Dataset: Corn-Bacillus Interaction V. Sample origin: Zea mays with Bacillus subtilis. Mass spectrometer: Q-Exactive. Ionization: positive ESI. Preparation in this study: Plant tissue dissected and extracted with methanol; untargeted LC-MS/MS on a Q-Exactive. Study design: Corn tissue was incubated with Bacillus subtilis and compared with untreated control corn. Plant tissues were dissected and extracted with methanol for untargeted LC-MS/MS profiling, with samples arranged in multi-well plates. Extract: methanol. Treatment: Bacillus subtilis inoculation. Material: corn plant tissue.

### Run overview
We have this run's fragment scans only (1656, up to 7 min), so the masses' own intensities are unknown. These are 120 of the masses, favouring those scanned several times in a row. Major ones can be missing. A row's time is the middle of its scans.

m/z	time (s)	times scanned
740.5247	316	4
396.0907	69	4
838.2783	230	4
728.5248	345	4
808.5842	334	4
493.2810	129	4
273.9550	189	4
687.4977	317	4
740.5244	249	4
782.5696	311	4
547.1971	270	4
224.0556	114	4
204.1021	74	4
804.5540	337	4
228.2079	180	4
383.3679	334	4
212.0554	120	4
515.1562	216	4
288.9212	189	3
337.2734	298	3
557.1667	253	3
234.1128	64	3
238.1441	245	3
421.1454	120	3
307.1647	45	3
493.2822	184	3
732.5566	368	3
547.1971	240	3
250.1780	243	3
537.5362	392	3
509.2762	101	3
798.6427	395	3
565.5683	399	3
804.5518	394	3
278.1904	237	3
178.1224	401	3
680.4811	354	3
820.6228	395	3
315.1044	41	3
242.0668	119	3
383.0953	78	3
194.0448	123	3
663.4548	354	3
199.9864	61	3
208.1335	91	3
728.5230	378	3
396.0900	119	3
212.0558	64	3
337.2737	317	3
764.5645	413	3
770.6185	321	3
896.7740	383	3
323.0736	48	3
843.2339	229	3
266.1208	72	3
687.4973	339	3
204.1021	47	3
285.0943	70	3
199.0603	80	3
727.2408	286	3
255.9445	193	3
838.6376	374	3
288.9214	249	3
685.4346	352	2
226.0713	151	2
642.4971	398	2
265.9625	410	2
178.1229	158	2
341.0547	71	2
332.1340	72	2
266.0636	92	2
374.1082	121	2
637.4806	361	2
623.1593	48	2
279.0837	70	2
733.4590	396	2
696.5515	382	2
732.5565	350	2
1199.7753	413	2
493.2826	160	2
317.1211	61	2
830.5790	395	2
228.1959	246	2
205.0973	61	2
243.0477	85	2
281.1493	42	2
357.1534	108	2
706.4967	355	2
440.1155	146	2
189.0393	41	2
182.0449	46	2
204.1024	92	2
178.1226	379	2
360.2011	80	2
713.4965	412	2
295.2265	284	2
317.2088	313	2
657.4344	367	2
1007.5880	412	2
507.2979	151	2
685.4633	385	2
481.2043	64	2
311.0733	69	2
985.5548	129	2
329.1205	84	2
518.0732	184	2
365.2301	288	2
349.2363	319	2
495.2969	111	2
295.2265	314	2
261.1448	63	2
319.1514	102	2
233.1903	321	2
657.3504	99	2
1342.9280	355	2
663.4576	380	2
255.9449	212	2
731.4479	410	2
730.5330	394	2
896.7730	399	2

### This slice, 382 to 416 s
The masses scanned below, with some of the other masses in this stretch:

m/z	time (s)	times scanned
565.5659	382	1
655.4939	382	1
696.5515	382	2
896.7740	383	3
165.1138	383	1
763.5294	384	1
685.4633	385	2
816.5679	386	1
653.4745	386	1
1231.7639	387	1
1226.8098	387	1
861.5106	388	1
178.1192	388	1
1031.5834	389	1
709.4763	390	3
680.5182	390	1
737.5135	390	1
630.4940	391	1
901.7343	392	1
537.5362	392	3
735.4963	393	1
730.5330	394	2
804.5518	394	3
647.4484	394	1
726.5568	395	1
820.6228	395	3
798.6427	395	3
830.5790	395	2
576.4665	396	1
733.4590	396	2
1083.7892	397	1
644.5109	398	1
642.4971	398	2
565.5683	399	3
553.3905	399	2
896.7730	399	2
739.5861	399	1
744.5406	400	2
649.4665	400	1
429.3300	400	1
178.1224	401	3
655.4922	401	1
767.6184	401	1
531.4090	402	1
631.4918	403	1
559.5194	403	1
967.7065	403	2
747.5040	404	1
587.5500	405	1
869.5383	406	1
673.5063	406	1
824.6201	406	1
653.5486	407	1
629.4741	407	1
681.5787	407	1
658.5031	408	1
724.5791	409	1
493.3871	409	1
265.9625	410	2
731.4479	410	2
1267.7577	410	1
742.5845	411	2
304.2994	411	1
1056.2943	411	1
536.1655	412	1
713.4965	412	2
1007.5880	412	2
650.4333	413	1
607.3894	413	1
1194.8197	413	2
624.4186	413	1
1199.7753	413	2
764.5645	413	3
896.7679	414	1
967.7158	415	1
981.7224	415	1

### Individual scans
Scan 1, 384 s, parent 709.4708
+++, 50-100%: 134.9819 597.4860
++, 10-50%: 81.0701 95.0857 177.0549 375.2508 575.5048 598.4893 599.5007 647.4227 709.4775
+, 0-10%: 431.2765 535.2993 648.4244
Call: Low-mass fragments fit 95.0857 C7H11+, 81.0701 C6H9+.

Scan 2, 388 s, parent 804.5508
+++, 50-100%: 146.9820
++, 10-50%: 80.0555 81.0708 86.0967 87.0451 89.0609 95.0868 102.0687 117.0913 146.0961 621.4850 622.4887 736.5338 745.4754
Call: Best ion formula, uncertain: C44H80NNaO8P+.
Peaks: 81.0708 C6H9+ | 86.0967 C5H12N+ | 87.0451 C4H7O2+ | 117.0913 C6H13O2+ | 146.0961 C10H12N+ | 146.9820 C2H5NaO4P+

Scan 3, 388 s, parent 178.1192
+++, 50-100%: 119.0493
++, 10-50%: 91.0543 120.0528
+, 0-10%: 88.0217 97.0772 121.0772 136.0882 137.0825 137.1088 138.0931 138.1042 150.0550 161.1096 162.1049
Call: Unknown.

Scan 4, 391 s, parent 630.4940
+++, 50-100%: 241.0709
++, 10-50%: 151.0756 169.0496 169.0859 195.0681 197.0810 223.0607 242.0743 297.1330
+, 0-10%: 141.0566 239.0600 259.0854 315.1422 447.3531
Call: Best ion formula, uncertain: C35H68NO8+.
Peaks: 151.0756 C9H11O2+ | 169.0496 C8H9O4+ | 169.0859 C9H13O3+ | 195.0681 C13H9NO+• | 197.0810 C10H13O4+ | 223.0607 C11H11O5+ | 241.0709 C11H13O6+ | 297.1330 C15H21O6+

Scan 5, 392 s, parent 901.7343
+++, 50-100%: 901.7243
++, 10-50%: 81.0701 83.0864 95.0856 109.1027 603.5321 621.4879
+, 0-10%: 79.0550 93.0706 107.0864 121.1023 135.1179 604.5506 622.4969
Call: Low-mass fragments fit 95.0856 C7H11+, 93.0706 C7H9+, 81.0701 C6H9+.

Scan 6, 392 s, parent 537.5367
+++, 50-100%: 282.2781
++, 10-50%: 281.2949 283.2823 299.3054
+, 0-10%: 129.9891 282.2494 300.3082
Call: Ion formula C34H69N2O2+; adduct and structure open.

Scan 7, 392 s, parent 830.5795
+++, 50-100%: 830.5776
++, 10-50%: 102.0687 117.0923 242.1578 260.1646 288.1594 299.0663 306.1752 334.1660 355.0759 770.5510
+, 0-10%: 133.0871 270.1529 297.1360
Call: No confident match or formula.

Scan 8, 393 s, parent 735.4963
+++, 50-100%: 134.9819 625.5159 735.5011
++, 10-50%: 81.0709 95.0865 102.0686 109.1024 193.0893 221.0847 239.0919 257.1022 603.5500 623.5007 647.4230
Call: Unknown.

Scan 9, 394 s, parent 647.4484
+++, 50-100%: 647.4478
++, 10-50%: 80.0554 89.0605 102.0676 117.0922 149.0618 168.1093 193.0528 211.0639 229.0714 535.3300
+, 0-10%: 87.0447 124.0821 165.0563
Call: Best ion formula, uncertain: C36H64NaO8+. This scan alone may not settle the call.

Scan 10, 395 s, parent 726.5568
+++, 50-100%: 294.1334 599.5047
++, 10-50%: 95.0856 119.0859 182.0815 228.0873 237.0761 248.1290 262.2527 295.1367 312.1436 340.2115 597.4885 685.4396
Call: Low-mass fragments fit 119.0859 C9H11+, 95.0856 C7H11+.

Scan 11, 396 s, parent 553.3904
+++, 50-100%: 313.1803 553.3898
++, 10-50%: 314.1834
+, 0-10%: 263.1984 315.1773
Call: Ion C30H58NaO5S+, likely [M+Na]+ of C30H58O5S; structure open.
Peaks: 263.1984 C15H28NaO2+ | 313.1803 C15H30NaO3S+ | 553.3898 C30H58NaO5S+ precursor
Possible structures for C30H58O5S [M+Na]+ (probability): Didodecyl 3,3'-sulphinylbispropionate, CCCCCCCCCCCCOC(=O)CC[S+]([O-])CCC(=O)OCCCCCCCCCCCC (0.37) | other (0.63)

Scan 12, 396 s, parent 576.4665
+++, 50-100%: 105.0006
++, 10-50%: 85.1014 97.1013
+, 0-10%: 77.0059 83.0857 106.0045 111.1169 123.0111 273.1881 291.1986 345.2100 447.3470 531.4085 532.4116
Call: Ion C32H66NO5S+, likely [M+NH4]+ of C32H62O5S; structure open.
Peaks: 77.0059 C2H5OS+ | 83.0857 C6H11+ | 85.1014 C6H13+ | 97.1013 C7H13+ | 105.0006 C3H5O2S+ | 111.1169 C8H15+ | 123.0111 C3H7O3S+ | 273.1881 C15H29O2S+ | 291.1986 C15H31O3S+ | 531.4085 C30H59O5S+ (loss of C2H7N)
Possible structures for C32H62O5S [M+NH4]+ (probability): CCCCCCCCCCCCCCOC(=O)CCS(=O)CCC(=O)OCCCCCCCCCCCC (in silico) (0.19) | other (0.81)

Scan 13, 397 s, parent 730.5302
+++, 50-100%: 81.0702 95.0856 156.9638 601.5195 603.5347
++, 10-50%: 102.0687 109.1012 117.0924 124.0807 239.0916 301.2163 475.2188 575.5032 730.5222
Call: Low-mass fragments fit 109.1012 C8H13+, 95.0856 C7H11+, 81.0702 C6H9+.

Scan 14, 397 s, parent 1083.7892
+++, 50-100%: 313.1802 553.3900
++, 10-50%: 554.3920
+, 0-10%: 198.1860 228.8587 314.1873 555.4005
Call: Elutes with scan 11, and the two masses fit one molecule, C30H58O5S, as [M+Na]+ there and [2M+Na]+ here. The ion is then C60H116NaO10S2+.

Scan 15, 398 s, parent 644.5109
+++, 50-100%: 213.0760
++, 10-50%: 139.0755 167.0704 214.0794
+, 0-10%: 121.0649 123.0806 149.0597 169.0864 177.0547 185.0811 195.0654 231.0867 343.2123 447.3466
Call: Ion C36H70NO8+, likely [M+NH4]+ of C36H66O8; structure open.
Peaks: 123.0806 C8H11O+ | 139.0755 C8H11O2+ | 167.0704 C9H11O3+ | 185.0811 C9H13O4+ | 195.0654 C10H11O4+ | 213.0760 C10H13O5+ | 231.0867 C10H15O6+

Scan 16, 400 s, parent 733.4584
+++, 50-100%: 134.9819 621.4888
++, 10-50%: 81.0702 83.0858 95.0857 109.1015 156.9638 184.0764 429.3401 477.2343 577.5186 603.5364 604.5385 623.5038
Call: Low-mass fragments fit 109.1015 C8H13+, 95.0857 C7H11+, 83.0858 C6H11+, 81.0702 C6H9+.

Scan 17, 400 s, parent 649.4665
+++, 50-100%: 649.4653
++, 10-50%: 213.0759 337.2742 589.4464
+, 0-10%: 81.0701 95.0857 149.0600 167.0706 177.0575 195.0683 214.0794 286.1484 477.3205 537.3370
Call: Elutes with scan 15, and together they fit one molecule, C36H66O8, as [M+NH4]+ there and [M+Na]+ here. So this ion is probably C36H66NaO8+.
Peaks: 81.0701 C6H9+ | 95.0857 C7H11+ | 149.0600 C9H9O2+ | 167.0706 C9H11O3+ | 213.0759 C10H13O5+ | 337.2742 C21H37O3+ | 477.3205 C26H46NaO6+ | 649.4653 C36H66NaO8+ precursor

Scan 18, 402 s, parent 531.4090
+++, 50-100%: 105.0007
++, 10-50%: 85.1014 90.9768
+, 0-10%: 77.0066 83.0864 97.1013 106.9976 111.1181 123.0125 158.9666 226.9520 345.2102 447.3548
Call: Comes out with scan 11, and together they fit one molecule, C30H58O5S, as [M+Na]+ there and [M+H]+ here. The ion is then C30H59O5S+.
Peaks: 77.0066 C2H5OS+ | 85.1014 C6H13+ | 97.1013 C7H13+ | 105.0007 C3H5O2S+ | 345.2102 C18H33O4S+
Possible structures for C30H58O5S [M+H]+ (probability): Didodecyl 3,3'-sulphinylbispropionate, CCCCCCCCCCCCOC(=O)CC[S+]([O-])CCC(=O)OCCCCCCCCCCCC (0.20) | CCCCCCCCCCCCOC(=O)CCSCC(O)C(=O)OCCCCCCCCCCCC (0.07) | CCCCCCCCCCCCOC(=O)CCSCCC(=O)OCCCCCCCCCCCCO (in silico) (0.06) | CCCCCCCCCCCCOC(=O)CCSCCC(=O)OCCCCCCC(O)CCCCC (0.05) | other (0.62)

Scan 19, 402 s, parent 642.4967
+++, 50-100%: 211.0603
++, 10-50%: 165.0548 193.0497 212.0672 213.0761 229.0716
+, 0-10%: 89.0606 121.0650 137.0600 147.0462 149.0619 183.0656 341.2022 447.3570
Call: Tentatively 4,6-bis(tridecoxycarbonyl)cyclohexane-1,3-dicarboxylic acid, CCCCCCCCCCCCCOC(=O)C1CC(C(=O)OCCCCCCCCCCCCC)C(C(=O)O)CC1C(=O)O or a related isomer (C36H64O8, [M+NH4]+). Class: Carboxylic acids and derivatives.
Peaks: 121.0650 C8H9O+ | 137.0600 C8H9O2+ | 165.0548 C9H9O3+ | 183.0656 C9H11O4+ | 193.0497 C10H9O4+ | 211.0603 C10H11O5+ | 212.0672 C10H12O5+• | 213.0761 C10H13O5+ | 229.0716 C10H13O6+

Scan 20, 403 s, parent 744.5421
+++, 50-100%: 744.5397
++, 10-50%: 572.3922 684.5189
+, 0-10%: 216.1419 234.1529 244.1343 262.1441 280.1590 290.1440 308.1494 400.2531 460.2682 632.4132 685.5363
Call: Neutral losses: C2H4O2 to 684.5189.

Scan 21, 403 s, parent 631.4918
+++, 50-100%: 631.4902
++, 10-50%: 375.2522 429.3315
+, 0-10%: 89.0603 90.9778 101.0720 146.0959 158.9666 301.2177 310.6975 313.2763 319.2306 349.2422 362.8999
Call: Best ion formula, uncertain: C37H68NaO6+. This scan alone may not settle the call.

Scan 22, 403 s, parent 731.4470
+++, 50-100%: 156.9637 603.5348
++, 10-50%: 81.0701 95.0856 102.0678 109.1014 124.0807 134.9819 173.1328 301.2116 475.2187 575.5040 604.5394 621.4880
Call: Low-mass fragments fit 173.1328 C13H17+, 109.1014 C8H13+, 95.0856 C7H11+, 81.0701 C6H9+.

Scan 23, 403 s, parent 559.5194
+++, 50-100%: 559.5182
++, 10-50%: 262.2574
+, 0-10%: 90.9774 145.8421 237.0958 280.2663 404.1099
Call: Best ion formula, uncertain: C36H67N2O2+. This scan alone may not settle the call.

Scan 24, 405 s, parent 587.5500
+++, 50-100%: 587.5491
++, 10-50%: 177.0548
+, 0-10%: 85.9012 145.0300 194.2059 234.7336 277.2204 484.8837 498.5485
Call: Ion formula C36H72N2NaO2+; adduct and structure open. This ion alone may not settle the call.

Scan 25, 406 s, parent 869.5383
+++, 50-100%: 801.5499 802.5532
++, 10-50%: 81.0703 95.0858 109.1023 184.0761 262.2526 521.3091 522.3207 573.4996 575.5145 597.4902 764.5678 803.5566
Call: Low-mass fragments fit 95.0858 C7H11+, 81.0703 C6H9+.

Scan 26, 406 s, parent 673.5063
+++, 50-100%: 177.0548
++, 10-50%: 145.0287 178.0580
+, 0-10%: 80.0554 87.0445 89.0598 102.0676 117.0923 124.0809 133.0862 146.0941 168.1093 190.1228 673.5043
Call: Low-mass fragments fit 133.0862 C6H13O3+, 89.0598 C4H9O2+, 87.0445 C4H7O2+.

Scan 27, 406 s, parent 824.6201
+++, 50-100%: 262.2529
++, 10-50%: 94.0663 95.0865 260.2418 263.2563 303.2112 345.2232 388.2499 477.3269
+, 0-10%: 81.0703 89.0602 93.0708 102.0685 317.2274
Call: Low-mass fragments fit 89.0602 C4H9O2+, 81.0703 C6H9+.

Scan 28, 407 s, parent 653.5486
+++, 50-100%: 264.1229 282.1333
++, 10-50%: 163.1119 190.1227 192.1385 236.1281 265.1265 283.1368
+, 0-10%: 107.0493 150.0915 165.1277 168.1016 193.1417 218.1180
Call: Low-mass fragments fit 165.1277 C11H17O+, 163.1119 C11H15O+, 150.0915 C9H12NO+, 107.0493 C7H7O+.

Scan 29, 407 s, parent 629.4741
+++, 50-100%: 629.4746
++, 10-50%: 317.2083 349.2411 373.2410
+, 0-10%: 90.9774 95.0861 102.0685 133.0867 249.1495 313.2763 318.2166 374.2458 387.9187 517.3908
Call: Best ion formula, uncertain: C37H66NaO6+.
Peaks: 95.0861 C7H11+ | 249.1495 C15H21O3+ | 317.2083 C18H30NaO3+ | 517.3908 C32H53O5+ | 629.4746 C37H66NaO6+ precursor

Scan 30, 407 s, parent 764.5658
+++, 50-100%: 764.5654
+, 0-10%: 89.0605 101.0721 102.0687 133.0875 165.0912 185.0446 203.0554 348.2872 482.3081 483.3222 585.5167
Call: Likely the lipid HexCer 36:2;O3 (C42H79NO9, [M+Na]+). This scan alone may not settle the call.
Peaks: 165.0912 C10H13O2+ | 185.0446 C8H9O5+ | 203.0554 C8H11O6+ | 348.2872 C20H39NNaO2+ | 482.3081 C24H45NNaO7+ | 764.5654 C42H79NNaO9+ precursor

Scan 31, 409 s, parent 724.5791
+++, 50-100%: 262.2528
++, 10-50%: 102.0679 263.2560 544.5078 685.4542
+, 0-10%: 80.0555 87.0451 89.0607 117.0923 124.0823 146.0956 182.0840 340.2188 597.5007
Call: Unknown.

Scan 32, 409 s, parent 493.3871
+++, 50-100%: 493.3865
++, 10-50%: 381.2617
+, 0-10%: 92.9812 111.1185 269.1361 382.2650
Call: Ion C28H54NaO5+, likely [M+Na]+ of C28H54O5; structure open.
Peaks: 269.1361 C12H22NaO5+ | 381.2617 C20H38NaO5+ | 493.3865 C28H54NaO5+ precursor
Possible structures for C28H54O5 [M+Na]+ (probability): 2-ethylhexyl 6-[6-(2-ethylhexoxy)-6-oxohexoxy]hexanoate, CCCCC(CC)COC(=O)CCCCCOCCCCCC(=O)OCC(CC)CCCC (0.21) | CCCCC(CC)COC(=O)CC(OCC(CC)CCCC)C(=O)OCC(CC)CCCC (in silico) (0.03) | other (0.76)

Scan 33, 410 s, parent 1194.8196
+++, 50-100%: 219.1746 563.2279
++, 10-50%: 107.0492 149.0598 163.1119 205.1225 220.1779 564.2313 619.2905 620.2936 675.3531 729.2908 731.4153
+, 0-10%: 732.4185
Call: [M+NH4]+ of C73H108O12, probably Antioxidant 1010, CC(C)(C)c1cc(CCC(=O)OCC(COC(=O)CCc2cc(C(C)(C)C)c(O)c(C(C)(C)C)c2)(COC(=O)CCc2cc(C(C)(C)C)c(O)c(C(C)(C)C)c2)COC(=O)CCc2cc(C(C)(C)C)c(O)c(C(C)(C)C)c2)cc(C(C)(C)C)c1O.
Peaks: 107.0492 C7H7O+ hydroxybenzyl | 149.0598 C9H9O2+ | 163.1119 C11H15O+ | 205.1225 C13H17O2+ | 219.1746 C15H23O+ (*Cc1cc(C(C)(C)C)c(O)c(C(C)(C)C)c1) | 675.3531 C40H51O9+ | 729.2908 C41H45O12+ | 731.4153 C44H59O9+
Possible structures for C73H108O12 [M+NH4]+ (probability): Antioxidant 1010, CC(C)(C)c1cc(CCC(=O)OCC(COC(=O)CCc2cc(C(C)(C)C)c(O)c(C(C)(C)C)c2)(COC(=O)CCc2cc(C(C)(C)C)c(O)c(C(C)(C)C)c2)COC(=O)CCc2cc(C(C)(C)C)c(O)c(C(C)(C)C)c2)cc(C(C)(C)C)c1O (0.84) | other (0.16)

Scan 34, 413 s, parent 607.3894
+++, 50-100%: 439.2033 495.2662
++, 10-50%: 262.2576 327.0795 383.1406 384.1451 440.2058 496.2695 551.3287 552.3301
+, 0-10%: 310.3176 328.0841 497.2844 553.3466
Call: Ion C38H56O4P+, likely [M+H]+ of C38H55O4P; structure open. Class: Organic phosphoric acids and derivatives.
Peaks: 327.0795 C18H16O4P+ | 383.1406 C22H24O4P+ | 439.2033 C26H32O4P+ | 495.2662 C30H40O4P+ | 551.3287 C34H48O4P+ (loss of C4H8)
Possible structures for C38H55O4P [M+H]+ (probability): CC(C)(C)c1ccc(OP(=O)(Oc2ccc(C(C)(C)C)cc2C(C)(C)C)Oc2ccc(C(C)(C)C)cc2C(C)(C)C)cc1 (in silico) (0.20) | other (0.80)

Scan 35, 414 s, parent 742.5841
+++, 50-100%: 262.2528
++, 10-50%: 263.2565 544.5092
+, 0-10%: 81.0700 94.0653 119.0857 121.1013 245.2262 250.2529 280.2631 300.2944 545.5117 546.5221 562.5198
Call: Appears at about the same time as scan 30, and the two masses fit one molecule, C42H79NO9, as [M+Na]+ there and [M+H]+ here. Lipid HexCer 36:2;O3 (C42H79NO9, [M+H]+); chains and positions are not fixed.
Peaks: 94.0653 C6H8N+ | 121.1013 C9H13+ | 245.2262 C18H29+ | 250.2529 C17H32N+ | 262.2528 C18H32N+ | 280.2631 C18H34NO+ | 544.5092 C36H66NO2+ | 562.5198 C36H68NO3+

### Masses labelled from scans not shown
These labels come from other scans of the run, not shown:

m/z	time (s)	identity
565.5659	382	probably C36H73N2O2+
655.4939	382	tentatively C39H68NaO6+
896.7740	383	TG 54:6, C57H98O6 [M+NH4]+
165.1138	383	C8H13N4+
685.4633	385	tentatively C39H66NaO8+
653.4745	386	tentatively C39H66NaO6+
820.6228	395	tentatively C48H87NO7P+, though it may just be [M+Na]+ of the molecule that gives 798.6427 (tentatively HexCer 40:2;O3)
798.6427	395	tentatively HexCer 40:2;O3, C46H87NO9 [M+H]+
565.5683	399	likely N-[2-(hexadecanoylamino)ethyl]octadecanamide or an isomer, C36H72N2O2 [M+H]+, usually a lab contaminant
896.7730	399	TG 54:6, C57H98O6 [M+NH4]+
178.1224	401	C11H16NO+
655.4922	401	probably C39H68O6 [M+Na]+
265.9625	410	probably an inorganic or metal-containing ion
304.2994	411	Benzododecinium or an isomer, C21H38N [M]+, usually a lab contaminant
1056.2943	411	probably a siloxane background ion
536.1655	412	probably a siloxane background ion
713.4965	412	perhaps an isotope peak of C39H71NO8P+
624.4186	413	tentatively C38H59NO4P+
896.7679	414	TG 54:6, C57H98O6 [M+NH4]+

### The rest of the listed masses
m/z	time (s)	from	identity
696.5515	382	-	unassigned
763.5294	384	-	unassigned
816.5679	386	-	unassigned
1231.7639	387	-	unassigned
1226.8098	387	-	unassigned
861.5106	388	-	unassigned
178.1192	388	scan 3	unassigned
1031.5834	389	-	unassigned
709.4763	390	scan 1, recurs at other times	unassigned (perhaps background, or a peak's tail)
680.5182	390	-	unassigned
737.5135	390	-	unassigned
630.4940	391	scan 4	tentatively C35H68NO8+
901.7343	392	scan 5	unassigned
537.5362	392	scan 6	probably C34H69N2O2+
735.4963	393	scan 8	unassigned
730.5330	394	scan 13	unassigned
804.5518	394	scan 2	tentatively C44H80NNaO8P+
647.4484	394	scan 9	tentatively C36H64NaO8+
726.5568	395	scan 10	unassigned
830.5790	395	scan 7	unassigned
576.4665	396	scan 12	probably C32H62O5S [M+NH4]+
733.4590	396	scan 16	unassigned
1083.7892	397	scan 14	tentatively C60H116NaO10S2+ (the spectrum may be mixed)
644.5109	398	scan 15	probably C36H66O8 [M+NH4]+
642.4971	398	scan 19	tentatively 4,6-bis(tridecoxycarbonyl)cyclohexane-1,3-dicarboxylic acid or an isomer, C36H64O8 [M+NH4]+, usually a lab contaminant
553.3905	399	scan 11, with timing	probably [M+Na]+ of the molecule that gives 531.4090 (C30H58O5S)
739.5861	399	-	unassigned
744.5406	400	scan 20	unassigned
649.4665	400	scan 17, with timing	probably [M+Na]+ of the molecule that gives 644.5109 (C36H66O8)
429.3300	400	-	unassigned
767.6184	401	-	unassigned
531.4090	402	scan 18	probably C30H58O5S [M+H]+
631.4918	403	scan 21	tentatively C37H68NaO6+
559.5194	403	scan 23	tentatively C36H67N2O2+
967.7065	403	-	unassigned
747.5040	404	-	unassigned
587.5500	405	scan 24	probably C36H72N2NaO2+
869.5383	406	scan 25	unassigned
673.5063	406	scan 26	unassigned
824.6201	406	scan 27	unassigned
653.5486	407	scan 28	unassigned
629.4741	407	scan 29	tentatively C37H66NaO6+
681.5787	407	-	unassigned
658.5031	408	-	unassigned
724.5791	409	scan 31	unassigned
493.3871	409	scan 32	probably C28H54O5 [M+Na]+
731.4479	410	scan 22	unassigned
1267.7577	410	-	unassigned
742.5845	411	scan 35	HexCer 36:2;O3, C42H79NO9 [M+H]+
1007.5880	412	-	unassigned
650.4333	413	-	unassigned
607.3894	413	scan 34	probably C38H55O4P [M+H]+
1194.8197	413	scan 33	likely Antioxidant 1010, C73H108O12 [M+NH4]+, usually a lab contaminant
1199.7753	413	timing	probably [M+Na]+ of the molecule that gives 1194.8197 (likely Antioxidant 1010), usually a lab contaminant
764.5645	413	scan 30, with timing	probably [M+Na]+ of the molecule that gives 742.5845 (HexCer 36:2;O3)
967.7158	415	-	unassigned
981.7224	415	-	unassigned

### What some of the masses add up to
- At 398 s, 2 masses probably come from one molecule, C36H66O8: 644.5109 [M+NH4]+ and 649.4665 [M+Na]+.
- At 402 s, 2 masses probably come from one molecule, C30H58O5S: 531.4090 [M+H]+ and 553.3905 [M+Na]+.
- At 411 s, 2 masses probably come from one molecule, HexCer 36:2;O3 (C42H79NO9): 742.5845 [M+H]+ and 764.5645 [M+Na]+.
- At 413 s, 2 masses probably come from one molecule, likely Antioxidant 1010 (C73H108O12), usually a lab contaminant: 1194.8197 [M+NH4]+ and 1199.7753 [M+Na]+.